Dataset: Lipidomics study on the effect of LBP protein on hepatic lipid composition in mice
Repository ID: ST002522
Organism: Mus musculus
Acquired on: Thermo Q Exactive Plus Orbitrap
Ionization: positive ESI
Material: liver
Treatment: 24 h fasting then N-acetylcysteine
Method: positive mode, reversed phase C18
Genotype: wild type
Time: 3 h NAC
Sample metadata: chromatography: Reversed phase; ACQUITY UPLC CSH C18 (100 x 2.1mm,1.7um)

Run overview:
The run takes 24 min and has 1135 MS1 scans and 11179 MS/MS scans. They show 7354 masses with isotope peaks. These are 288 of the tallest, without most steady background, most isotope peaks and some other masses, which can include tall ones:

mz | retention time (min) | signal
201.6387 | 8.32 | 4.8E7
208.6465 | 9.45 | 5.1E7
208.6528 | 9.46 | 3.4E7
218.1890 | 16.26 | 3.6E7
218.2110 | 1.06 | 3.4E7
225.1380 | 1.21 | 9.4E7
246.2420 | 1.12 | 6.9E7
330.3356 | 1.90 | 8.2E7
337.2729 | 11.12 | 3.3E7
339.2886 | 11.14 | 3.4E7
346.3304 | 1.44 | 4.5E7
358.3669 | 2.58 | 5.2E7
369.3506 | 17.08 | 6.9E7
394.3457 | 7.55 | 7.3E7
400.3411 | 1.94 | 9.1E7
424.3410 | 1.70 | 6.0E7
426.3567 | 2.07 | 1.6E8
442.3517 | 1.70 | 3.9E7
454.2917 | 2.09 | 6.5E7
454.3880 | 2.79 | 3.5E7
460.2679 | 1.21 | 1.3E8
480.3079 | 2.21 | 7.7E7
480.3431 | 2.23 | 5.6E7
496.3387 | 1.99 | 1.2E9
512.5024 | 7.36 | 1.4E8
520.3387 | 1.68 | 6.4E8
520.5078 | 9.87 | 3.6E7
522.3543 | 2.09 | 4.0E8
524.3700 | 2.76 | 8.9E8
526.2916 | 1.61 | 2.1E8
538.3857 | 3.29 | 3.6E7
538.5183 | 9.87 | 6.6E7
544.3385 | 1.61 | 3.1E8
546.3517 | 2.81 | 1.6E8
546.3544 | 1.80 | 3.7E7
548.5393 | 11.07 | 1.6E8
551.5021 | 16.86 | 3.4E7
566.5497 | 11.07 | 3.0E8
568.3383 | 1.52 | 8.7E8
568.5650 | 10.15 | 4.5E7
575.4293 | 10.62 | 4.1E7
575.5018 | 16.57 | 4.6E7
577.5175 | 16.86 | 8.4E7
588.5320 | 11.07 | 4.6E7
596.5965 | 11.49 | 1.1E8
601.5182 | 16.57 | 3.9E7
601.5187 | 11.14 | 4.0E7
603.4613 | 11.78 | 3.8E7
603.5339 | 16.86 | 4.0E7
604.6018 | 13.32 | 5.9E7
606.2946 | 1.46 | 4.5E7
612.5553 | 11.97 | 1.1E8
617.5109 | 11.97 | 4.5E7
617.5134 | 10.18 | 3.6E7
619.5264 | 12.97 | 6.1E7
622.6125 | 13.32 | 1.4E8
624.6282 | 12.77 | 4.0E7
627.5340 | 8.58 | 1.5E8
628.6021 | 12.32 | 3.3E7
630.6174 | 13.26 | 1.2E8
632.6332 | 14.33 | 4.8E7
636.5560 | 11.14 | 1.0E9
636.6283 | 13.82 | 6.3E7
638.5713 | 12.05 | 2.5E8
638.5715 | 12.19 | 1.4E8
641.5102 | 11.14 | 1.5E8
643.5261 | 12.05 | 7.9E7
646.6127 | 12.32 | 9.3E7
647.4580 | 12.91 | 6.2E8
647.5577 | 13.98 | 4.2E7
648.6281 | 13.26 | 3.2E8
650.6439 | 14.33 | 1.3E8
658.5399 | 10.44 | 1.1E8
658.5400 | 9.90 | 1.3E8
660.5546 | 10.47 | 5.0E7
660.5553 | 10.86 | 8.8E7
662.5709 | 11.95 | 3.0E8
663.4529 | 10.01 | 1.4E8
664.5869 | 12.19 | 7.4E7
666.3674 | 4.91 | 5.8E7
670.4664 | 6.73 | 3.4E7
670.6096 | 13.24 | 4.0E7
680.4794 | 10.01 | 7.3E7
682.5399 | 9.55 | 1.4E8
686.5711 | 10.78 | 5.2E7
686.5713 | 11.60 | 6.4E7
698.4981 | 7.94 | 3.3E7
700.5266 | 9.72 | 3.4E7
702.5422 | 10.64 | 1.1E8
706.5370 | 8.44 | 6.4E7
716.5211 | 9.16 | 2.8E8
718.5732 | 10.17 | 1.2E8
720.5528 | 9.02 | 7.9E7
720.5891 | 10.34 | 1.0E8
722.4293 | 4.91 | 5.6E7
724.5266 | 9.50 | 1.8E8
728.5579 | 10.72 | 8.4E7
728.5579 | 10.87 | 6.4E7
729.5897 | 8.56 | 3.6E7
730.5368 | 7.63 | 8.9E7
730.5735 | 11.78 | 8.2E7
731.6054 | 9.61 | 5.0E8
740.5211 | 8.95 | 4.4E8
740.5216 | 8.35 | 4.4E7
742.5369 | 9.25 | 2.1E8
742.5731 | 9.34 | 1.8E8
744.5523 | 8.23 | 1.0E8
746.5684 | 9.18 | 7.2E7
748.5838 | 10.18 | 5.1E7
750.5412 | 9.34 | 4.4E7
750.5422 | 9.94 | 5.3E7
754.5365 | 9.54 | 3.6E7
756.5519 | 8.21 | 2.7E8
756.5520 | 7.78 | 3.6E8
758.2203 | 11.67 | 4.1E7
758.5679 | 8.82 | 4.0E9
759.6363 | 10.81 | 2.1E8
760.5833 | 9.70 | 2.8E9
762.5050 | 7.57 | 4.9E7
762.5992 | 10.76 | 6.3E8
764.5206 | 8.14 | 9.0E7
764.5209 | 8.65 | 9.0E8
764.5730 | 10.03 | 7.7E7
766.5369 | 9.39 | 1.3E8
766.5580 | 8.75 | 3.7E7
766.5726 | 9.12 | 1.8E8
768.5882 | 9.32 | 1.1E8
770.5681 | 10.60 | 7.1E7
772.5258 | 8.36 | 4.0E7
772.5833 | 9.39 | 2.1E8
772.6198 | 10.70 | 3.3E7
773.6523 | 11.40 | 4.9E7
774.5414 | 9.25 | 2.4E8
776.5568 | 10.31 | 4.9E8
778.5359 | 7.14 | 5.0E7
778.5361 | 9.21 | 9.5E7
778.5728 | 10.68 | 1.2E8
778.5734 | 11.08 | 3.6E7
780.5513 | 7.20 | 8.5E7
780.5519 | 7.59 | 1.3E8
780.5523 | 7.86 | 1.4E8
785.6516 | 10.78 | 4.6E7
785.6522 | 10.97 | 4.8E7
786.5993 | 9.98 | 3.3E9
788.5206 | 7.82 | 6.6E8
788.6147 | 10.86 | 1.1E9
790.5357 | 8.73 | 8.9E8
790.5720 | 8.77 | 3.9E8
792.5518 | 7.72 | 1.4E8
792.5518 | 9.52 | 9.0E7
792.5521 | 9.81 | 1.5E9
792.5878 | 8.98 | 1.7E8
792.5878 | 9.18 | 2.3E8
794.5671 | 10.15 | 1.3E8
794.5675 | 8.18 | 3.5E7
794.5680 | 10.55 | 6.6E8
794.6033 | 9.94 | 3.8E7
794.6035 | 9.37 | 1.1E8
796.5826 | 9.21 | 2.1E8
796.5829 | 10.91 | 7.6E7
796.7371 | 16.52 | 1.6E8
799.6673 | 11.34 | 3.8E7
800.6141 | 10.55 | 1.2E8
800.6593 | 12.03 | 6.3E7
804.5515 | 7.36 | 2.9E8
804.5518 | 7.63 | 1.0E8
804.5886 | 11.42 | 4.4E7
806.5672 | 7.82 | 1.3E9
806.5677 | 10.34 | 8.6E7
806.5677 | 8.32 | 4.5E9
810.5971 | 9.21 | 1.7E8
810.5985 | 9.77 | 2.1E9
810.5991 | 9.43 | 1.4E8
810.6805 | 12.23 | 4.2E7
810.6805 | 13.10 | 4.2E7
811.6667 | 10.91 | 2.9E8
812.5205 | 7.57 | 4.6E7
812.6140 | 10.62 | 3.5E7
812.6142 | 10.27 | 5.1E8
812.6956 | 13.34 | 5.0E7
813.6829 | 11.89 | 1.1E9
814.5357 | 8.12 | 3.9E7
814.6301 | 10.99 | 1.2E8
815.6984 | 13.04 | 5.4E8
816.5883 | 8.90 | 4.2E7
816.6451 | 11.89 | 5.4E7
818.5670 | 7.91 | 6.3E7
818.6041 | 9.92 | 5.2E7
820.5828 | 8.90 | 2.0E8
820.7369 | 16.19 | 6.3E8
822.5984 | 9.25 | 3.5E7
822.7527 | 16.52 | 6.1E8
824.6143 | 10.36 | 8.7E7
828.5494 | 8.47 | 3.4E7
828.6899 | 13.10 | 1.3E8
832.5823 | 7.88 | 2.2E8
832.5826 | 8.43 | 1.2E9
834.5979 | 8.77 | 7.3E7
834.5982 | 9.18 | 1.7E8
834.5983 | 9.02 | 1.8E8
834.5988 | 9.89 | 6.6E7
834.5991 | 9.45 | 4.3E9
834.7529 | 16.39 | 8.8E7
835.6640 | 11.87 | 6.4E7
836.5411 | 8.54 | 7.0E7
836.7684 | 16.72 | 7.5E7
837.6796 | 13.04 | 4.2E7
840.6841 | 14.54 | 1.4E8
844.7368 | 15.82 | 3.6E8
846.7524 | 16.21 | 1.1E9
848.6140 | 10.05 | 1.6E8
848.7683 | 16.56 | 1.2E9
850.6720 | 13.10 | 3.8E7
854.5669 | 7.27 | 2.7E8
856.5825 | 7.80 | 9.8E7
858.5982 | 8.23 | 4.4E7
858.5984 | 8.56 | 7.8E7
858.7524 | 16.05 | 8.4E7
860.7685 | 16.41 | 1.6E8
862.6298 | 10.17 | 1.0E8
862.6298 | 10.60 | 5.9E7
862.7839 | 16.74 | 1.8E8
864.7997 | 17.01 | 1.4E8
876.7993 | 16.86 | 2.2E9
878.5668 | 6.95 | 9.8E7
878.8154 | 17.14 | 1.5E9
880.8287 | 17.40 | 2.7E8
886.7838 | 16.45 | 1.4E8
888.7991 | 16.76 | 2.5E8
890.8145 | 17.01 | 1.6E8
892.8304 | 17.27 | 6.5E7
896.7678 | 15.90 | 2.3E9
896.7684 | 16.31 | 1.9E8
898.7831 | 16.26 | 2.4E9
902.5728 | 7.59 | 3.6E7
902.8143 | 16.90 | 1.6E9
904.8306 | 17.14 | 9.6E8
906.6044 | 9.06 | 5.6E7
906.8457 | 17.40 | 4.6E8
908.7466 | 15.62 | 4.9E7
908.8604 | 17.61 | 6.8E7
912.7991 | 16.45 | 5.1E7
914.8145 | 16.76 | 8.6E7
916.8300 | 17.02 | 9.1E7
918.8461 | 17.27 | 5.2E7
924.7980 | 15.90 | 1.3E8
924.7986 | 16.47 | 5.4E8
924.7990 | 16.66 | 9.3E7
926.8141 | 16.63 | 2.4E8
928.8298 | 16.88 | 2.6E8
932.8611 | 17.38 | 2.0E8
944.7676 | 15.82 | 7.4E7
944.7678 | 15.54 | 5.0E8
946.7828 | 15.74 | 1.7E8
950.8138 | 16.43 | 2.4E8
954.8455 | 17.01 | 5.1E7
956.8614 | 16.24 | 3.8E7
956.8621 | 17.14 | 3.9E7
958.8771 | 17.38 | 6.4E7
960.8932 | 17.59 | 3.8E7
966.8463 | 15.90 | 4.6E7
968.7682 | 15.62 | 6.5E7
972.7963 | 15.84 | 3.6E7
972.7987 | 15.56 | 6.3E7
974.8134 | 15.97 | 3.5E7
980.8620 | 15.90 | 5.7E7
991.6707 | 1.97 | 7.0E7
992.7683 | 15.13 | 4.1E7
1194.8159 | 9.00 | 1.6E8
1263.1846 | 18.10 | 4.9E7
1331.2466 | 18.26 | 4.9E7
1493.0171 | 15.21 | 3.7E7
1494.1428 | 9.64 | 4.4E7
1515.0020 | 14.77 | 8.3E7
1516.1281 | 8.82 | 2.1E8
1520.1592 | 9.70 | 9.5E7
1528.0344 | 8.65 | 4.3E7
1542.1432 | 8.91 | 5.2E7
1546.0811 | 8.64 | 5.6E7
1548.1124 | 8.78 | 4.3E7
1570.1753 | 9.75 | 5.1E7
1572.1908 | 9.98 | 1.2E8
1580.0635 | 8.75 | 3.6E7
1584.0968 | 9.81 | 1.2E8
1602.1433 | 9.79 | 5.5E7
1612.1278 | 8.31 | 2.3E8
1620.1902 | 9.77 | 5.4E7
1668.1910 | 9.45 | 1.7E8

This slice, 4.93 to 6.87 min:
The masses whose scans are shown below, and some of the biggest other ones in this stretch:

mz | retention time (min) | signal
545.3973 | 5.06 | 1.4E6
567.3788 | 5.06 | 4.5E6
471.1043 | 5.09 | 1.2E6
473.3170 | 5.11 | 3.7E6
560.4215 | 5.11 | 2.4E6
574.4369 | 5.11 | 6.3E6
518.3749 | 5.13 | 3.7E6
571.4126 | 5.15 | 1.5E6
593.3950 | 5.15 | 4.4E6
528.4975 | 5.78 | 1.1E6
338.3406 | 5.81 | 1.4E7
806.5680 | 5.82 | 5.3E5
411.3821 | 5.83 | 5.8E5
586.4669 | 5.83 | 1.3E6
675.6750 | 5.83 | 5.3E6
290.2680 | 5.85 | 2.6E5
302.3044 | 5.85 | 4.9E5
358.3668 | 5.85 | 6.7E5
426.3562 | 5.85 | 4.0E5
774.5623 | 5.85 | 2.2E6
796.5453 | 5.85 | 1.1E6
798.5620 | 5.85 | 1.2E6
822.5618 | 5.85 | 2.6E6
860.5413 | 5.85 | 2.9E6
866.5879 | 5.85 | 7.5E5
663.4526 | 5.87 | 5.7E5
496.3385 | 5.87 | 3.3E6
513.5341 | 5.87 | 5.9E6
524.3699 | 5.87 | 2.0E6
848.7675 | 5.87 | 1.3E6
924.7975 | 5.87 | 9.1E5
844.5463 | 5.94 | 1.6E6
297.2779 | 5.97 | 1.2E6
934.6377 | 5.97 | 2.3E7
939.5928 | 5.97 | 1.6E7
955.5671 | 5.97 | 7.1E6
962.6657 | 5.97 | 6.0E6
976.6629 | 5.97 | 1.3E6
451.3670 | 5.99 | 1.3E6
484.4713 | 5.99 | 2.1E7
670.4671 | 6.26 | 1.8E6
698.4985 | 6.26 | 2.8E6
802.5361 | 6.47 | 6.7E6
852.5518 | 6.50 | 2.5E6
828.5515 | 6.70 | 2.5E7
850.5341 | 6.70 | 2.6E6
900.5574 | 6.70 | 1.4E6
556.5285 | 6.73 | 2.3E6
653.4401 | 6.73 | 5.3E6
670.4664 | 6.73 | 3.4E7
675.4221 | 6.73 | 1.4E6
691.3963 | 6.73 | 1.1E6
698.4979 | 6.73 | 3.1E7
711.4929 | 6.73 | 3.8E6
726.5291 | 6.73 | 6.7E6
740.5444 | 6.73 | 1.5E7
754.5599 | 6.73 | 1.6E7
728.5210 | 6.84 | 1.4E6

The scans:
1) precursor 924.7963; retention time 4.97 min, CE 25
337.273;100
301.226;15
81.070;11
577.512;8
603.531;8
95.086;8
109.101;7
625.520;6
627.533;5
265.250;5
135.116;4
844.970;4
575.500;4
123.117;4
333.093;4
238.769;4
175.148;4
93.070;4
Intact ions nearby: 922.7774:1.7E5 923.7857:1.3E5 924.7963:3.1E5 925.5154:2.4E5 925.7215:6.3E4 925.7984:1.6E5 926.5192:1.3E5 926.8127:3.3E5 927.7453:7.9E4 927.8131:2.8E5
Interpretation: Composition C59H106NO6+; not identified further. A better scan would help confirm this.

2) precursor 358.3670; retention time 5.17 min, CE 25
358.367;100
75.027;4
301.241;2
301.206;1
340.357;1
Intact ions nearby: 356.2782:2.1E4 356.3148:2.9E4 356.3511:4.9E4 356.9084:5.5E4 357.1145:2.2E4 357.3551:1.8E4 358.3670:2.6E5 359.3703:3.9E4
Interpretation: Ion formula probably C22H48NO2+.

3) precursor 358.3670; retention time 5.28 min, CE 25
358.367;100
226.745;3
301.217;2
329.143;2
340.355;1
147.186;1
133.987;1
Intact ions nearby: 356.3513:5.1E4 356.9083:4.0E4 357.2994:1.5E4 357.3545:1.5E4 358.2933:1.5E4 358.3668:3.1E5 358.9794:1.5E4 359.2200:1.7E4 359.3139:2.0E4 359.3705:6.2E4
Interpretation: Composition C22H48NO2+; not identified further. A better scan would help confirm this.

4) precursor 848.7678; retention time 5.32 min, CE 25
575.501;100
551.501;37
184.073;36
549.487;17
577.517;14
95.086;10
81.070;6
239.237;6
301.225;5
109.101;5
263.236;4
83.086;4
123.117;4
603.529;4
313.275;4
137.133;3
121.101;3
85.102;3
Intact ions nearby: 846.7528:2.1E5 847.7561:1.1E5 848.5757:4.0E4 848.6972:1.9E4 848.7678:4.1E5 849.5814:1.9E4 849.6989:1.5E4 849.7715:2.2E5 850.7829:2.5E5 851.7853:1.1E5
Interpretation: triacylglycerol; TG 50:2; C53H98O6; [M+NH4]+.
Annotated peaks:
m/z 81.070 C6H9+
m/z 83.086 C6H11+
m/z 95.086 C7H11+
m/z 109.101 C8H13+
m/z 123.117 C9H15+
m/z 239.237 C16H31O+
m/z 263.236 C18H31O+
m/z 549.487 C35H65O4+

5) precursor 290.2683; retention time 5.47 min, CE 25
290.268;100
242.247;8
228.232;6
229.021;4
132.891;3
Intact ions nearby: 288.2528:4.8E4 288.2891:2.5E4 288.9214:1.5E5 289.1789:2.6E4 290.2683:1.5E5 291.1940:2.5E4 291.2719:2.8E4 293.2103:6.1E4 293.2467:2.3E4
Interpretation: Composition C16H36NO3+; not identified further. Estimated probability 0.93.
Annotated peaks:
m/z 228.232 C14H30NO+ (C2H6O2 lost)
m/z 242.247 C15H32NO+ (CH4O2 lost)
m/z 290.268 C16H36NO3+ (precursor)
Candidates, with the chance of each:
N,N-bis(2-hydroxyethyl)dodecan-1-amine oxide, CCCCCCCCCCCC[N+]([O-])(CCO)CCO as [M+H]+ (11%)
dodecyl-hydroxy-bis(2-hydroxyethyl)azanium, CCCCCCCCCCCC[N+](O)(CCO)CCO as [M]+ (5%)
other (84%)

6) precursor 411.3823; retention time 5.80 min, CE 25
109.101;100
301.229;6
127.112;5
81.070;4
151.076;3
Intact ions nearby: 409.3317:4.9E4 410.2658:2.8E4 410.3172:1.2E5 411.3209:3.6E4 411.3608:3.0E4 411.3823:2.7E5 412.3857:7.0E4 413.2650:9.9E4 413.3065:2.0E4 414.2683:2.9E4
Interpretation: Composition C26H51O3+; not identified further. Estimated probability 1.00. Class: Fatty Acyls.
Annotated peaks:
m/z 109.101 C8H13+
m/z 127.112 C8H15O+

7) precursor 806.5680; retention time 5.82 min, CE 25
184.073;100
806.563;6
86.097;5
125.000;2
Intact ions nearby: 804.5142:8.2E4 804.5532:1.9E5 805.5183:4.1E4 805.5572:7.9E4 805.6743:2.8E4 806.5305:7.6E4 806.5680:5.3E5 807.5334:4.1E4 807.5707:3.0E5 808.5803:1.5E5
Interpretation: Lipid: PC 38:6 (C46H80NO8P, [M+H]+).
Annotated peaks:
m/z 86.097 C5H12N+
m/z 184.073 C5H15NO4P+
m/z 806.563 C46H81NO8P+ (precursor)

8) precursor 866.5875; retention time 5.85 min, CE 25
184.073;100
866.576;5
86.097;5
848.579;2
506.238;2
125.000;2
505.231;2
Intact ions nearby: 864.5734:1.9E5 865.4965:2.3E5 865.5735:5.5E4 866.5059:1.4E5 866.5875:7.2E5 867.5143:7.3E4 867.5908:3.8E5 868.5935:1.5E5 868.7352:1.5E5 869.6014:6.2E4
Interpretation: A weak lead: PC 40:6;O2, C48H84NO10P, [M+H]+. Estimated probability 0.68.
Annotated peaks:
m/z 86.097 C5H12N+
m/z 184.073 C5H15NO4P+

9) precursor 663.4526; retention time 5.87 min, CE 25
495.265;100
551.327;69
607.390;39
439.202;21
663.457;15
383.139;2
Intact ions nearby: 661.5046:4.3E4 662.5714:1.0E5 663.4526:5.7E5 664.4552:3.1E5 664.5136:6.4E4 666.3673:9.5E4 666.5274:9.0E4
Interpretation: Putatively Tris(2,4-di-tert-butylphenyl)phosphate (C42H63O4P, [M+H]+): CC(C)(C)c1ccc(OP(=O)(Oc2ccc(C(C)(C)C)cc2C(C)(C)C)Oc2ccc(C(C)(C)C)cc2C(C)(C)C)c(C(C)(C)C)c1. Belongs to Organic phosphoric acids and derivatives.
Annotated peaks:
m/z 495.265 C30H40O4P+
m/z 551.327 C34H48O4P+
m/z 607.390 C38H56O4P+ (C4H8 lost)
m/z 663.457 C42H64O4P+ (precursor)

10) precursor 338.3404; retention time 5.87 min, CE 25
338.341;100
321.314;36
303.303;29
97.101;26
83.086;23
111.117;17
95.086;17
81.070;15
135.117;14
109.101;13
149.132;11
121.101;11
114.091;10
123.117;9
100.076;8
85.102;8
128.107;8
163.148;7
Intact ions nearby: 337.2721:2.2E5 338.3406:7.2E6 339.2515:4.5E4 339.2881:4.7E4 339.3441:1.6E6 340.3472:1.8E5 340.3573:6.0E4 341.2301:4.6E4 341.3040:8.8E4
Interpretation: Composition C22H44NO+; not identified further. Estimated probability 1.00. Class: Fatty Acyls. Possibly formed in the source.
Annotated peaks:
m/z 81.070 C6H9+
m/z 83.086 C6H11+
m/z 85.102 C6H13+
m/z 95.086 C7H11+
m/z 97.101 C7H13+
m/z 100.076 C5H10NO+
m/z 109.101 C8H13+
m/z 111.117 C8H15+
m/z 114.091 C6H12NO+
m/z 121.101 C9H13+
m/z 123.117 C9H15+
m/z 128.107 C7H14NO+
m/z 135.117 C10H15+
m/z 149.132 C11H17+
m/z 163.148 C12H19+
m/z 338.341 C22H44NO+ (precursor)

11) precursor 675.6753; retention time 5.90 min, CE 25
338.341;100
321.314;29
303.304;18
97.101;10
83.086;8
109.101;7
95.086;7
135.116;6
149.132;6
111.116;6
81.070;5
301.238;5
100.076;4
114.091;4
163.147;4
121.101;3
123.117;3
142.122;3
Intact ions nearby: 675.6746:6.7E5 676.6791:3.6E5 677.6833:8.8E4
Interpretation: Composition C44H87N2O2+; not identified further.

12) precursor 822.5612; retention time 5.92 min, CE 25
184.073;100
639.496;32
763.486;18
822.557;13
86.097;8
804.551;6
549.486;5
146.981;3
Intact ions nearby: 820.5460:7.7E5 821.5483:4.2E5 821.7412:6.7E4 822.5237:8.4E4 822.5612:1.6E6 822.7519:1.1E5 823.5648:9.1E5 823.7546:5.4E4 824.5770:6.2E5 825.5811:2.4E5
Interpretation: Likely the lipid PC 38:6;O (C46H80NO9P, [M+H]+). A better scan would help confirm this. Estimated probability 0.83.
Annotated peaks:
m/z 86.097 C5H12N+
m/z 184.073 C5H15NO4P+
m/z 639.496 C34H72O8P+
m/z 822.557 C46H81NO9P+ (precursor)

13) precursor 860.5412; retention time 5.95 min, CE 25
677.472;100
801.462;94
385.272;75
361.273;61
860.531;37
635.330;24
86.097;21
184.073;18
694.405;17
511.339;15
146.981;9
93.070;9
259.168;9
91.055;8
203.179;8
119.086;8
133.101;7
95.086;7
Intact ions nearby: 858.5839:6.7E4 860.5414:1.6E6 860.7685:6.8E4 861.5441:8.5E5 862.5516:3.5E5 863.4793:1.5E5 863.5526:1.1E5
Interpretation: Ion C48H79NO10P+, likely [M+H]+ of C48H78NO10P; structure open. Estimated probability 0.91. Class: Glycerophospholipids.
Annotated peaks:
m/z 86.097 C5H12N+
m/z 91.055 C7H7+
m/z 93.070 C7H9+
m/z 95.086 C7H11+
m/z 119.086 C9H11+
m/z 133.101 C10H13+
m/z 184.073 C5H15NO4P+
m/z 203.179 C15H23+
m/z 385.272 C18H42O6P+
m/z 511.339 C25H52O8P+
m/z 677.472 C43H66O4P+

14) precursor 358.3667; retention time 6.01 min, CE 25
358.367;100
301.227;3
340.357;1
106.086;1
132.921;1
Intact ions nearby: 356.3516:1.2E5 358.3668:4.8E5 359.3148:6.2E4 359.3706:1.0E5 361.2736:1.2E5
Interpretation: Composition C22H48NO2+; not identified further.

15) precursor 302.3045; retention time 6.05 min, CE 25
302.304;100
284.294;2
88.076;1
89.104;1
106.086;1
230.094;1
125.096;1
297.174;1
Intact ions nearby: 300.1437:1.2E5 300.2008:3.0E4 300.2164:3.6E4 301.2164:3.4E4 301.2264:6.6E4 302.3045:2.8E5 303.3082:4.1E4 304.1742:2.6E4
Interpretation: Composition C18H40NO2+; not identified further. Estimated probability 0.98.
Annotated peaks:
m/z 88.076 C4H10NO+
m/z 106.086 C4H12NO2+
m/z 125.096 C8H13O+
m/z 284.294 C18H38NO+ (H2O lost)
m/z 302.304 C18H40NO2+ (precursor)
Candidates, with the chance of each:
2,2'-(Tetradecylimino)diethanol, CCCCCCCCCCCCCCN(CCO)CCO as [M+H]+ (23%)
stearic acid, CCCCCCCCCCCCCCCCCC(=O)O as [M+NH4]+ (6%)
other (71%)

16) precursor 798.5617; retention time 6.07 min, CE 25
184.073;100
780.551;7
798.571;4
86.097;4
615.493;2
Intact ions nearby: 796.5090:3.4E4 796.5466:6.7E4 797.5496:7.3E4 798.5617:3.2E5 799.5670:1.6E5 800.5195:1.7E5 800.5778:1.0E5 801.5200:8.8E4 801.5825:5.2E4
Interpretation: Lipid PC 36:4;O (C44H80NO9P, [M+H]+); chains and positions are not fixed. Estimated probability 0.98.
Annotated peaks:
m/z 184.073 C5H15NO4P+
m/z 798.571 C44H81NO9P+ (precursor)

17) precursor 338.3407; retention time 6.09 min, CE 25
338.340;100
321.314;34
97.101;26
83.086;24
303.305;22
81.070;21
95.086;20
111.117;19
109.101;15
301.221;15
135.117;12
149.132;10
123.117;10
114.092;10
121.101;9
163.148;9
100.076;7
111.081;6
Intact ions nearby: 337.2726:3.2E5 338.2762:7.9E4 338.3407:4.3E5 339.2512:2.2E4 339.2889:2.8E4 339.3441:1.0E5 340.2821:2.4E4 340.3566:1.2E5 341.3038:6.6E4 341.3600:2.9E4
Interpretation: Mass differences fit H2O + NH3 to 303.305. Fragments with one fitting formula: 135.117 C10H15+, 123.117 C9H15+, 121.101 C9H13+, 114.092 C6H12NO+, 111.117 C8H15+, 111.081 C7H11O+, 109.101 C8H13+, 100.076 C5H10NO+, 97.101 C7H13+, 95.086 C7H11+, 83.086 C6H11+, 81.070 C6H9+.

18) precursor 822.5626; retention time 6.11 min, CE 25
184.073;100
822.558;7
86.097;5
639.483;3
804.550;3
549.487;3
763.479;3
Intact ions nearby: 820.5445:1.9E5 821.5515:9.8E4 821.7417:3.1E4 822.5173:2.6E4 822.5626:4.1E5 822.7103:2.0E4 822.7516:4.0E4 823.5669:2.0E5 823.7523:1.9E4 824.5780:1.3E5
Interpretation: Ion C46H81NO9P+, likely [M+H]+ of C46H80NO9P; structure open. Estimated probability 0.87. Class: Glycerophospholipids.
Annotated peaks:
m/z 86.097 C5H12N+
m/z 184.073 C5H15NO4P+
m/z 822.558 C46H81NO9P+ (precursor)

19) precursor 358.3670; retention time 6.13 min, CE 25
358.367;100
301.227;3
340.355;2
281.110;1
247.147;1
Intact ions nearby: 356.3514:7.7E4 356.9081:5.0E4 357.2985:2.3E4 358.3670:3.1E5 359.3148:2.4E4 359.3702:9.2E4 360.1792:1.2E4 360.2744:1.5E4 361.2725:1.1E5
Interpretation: Ion formula probably C22H48NO2+.

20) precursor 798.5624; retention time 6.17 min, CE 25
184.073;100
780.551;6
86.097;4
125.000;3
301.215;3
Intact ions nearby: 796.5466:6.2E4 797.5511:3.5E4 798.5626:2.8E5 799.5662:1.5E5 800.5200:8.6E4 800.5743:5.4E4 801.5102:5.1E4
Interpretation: Lipid PC 36:4;O (C44H80NO9P, [M+H]+); chains and positions are not fixed. Estimated probability 0.98.
Annotated peaks:
m/z 184.073 C5H15NO4P+

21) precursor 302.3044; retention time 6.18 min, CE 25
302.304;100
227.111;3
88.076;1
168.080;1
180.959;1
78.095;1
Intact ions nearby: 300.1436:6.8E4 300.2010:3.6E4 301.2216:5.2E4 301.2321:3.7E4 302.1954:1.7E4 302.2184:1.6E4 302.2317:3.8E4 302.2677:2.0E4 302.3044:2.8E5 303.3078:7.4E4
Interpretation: Ion formula probably C18H40NO2+.

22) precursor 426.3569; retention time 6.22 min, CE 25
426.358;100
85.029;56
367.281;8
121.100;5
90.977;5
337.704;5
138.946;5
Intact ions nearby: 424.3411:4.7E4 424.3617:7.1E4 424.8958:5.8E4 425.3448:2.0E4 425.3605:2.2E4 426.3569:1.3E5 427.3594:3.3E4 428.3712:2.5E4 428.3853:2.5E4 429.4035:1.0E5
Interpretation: Tentative formulas, best first: C25H48NO4+ 0.49. Fragments with one fitting formula: 85.029 C4H5O2+.

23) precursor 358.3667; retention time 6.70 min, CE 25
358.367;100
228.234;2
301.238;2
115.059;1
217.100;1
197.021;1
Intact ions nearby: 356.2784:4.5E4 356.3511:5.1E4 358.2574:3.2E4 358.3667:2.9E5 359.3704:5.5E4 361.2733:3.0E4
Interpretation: Ion formula probably C22H48NO2+. A better scan would help confirm this.

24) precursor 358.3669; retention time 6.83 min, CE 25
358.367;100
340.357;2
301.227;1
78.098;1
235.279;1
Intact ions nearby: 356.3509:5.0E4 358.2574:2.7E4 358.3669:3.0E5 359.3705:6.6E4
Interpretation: Composition C22H48NO2+; not identified further.

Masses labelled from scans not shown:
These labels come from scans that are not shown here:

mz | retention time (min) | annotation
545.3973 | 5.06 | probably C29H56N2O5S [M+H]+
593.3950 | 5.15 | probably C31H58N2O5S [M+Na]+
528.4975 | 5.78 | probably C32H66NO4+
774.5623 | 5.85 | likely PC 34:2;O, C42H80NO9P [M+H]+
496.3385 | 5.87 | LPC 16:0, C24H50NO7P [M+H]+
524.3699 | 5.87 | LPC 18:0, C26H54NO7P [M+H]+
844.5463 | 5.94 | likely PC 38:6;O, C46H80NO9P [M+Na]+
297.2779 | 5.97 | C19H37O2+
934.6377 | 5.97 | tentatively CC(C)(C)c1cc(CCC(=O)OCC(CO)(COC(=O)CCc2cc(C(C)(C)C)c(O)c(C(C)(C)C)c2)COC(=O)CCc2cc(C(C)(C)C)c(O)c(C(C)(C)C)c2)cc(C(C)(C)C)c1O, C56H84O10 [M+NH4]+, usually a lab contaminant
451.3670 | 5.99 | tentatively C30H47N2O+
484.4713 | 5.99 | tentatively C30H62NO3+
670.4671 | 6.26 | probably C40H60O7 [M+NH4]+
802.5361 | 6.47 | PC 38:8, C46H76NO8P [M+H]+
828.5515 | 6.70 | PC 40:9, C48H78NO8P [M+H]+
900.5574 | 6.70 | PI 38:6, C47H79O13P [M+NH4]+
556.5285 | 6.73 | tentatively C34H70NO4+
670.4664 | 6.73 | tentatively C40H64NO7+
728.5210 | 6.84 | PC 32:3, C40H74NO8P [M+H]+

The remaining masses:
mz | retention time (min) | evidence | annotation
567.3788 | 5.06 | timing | probably [M+Na]+ of the molecule that gives 545.3973 (C29H56N2O5S)
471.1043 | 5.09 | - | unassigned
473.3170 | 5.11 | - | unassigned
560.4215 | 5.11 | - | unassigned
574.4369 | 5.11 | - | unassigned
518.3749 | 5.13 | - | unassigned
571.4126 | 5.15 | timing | probably [M+H]+ of the molecule that gives 593.3950 (C31H58N2O5S)
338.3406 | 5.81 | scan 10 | C22H44NO+
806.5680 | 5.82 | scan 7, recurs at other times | PC 38:6, C46H80NO8P [M+H]+ (perhaps background, or a peak's tail)
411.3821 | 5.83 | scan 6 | C26H51O3+
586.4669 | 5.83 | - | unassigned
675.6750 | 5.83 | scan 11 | probably C44H87N2O2+
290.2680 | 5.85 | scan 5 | C16H36NO3+
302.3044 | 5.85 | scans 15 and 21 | C18H40NO2+
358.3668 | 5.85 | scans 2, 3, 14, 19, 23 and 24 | tentatively C22H48NO2+
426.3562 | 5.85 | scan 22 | unassigned
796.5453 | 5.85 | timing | probably [M+Na]+ of the molecule that gives 774.5623 (likely PC 34:2;O)
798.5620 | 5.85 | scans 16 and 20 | PC 36:4;O, C44H80NO9P [M+H]+
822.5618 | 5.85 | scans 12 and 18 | likely PC 38:6;O, C46H80NO9P [M+H]+
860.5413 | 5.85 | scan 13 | probably C48H78NO10P [M+H]+
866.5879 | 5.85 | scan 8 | tentatively PC 40:6;O2, C48H84NO10P [M+H]+
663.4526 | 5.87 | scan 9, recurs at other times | putatively Tris(2,4-di-tert-butylphenyl)phosphate, C42H63O4P [M+H]+, usually a lab contaminant (perhaps background, or a peak's tail)
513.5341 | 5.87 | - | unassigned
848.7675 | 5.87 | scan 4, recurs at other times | TG 50:2, C53H98O6 [M+NH4]+ (perhaps background, or a peak's tail)
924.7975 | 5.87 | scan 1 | probably C59H106NO6+
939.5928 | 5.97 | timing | probably [M+Na]+ of the molecule that gives 934.6377 (C56H84O10), usually a lab contaminant
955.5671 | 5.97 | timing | probably [M+K]+ of the molecule that gives 934.6377 (C56H84O10), usually a lab contaminant
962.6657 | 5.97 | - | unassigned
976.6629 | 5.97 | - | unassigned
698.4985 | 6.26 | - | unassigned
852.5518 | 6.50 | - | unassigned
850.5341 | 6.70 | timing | probably [M+Na]+ of the molecule that gives 828.5515 (PC 40:9)
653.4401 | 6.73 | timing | probably [M+H]+ of the molecule that gives 670.4664 (tentatively C40H60O7)
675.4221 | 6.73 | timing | probably [M+Na]+ of the molecule that gives 670.4664 (tentatively C40H60O7)
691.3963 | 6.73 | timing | probably [M+K]+ of the molecule that gives 670.4664 (tentatively C40H60O7)
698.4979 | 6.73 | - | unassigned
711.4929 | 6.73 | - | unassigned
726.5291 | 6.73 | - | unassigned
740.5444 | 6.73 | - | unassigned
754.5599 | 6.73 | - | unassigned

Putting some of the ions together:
- At 5.06 min, 2 masses probably come from one molecule, C29H56N2O5S: 545.3973 [M+H]+ and 567.3788 [M+Na]+.
- At 5.15 min, 2 masses probably come from one molecule, C31H58N2O5S: 593.3950 [M+Na]+ and 571.4126 [M+H]+.
- At 5.85 min, 2 masses probably come from one molecule, likely PC 34:2;O (C42H80NO9P): 774.5623 [M+H]+ and 796.5453 [M+Na]+.
- At 5.97 min, 3 masses probably come from one molecule, tentatively CC(C)(C)c1cc(CCC(=O)OCC(CO)(COC(=O)CCc2cc(C(C)(C)C)c(O)c(C(C)(C)C)c2)COC(=O)CCc2cc(C(C)(C)C)c(O)c(C(C)(C)C)c2)cc(C(C)(C)C)c1O (C56H84O10), usually a lab contaminant: 934.6377 [M+NH4]+, 939.5928 [M+Na]+ and 955.5671 [M+K]+.
- At 6.70 min, 2 masses probably come from one molecule, PC 40:9 (C48H78NO8P): 828.5515 [M+H]+ and 850.5341 [M+Na]+.
- At 6.73 min, 4 masses probably come from one molecule, C40H60O7: 670.4664 [M+NH4]+, 653.4401 [M+H]+, 675.4221 [M+Na]+ and 691.3963 [M+K]+.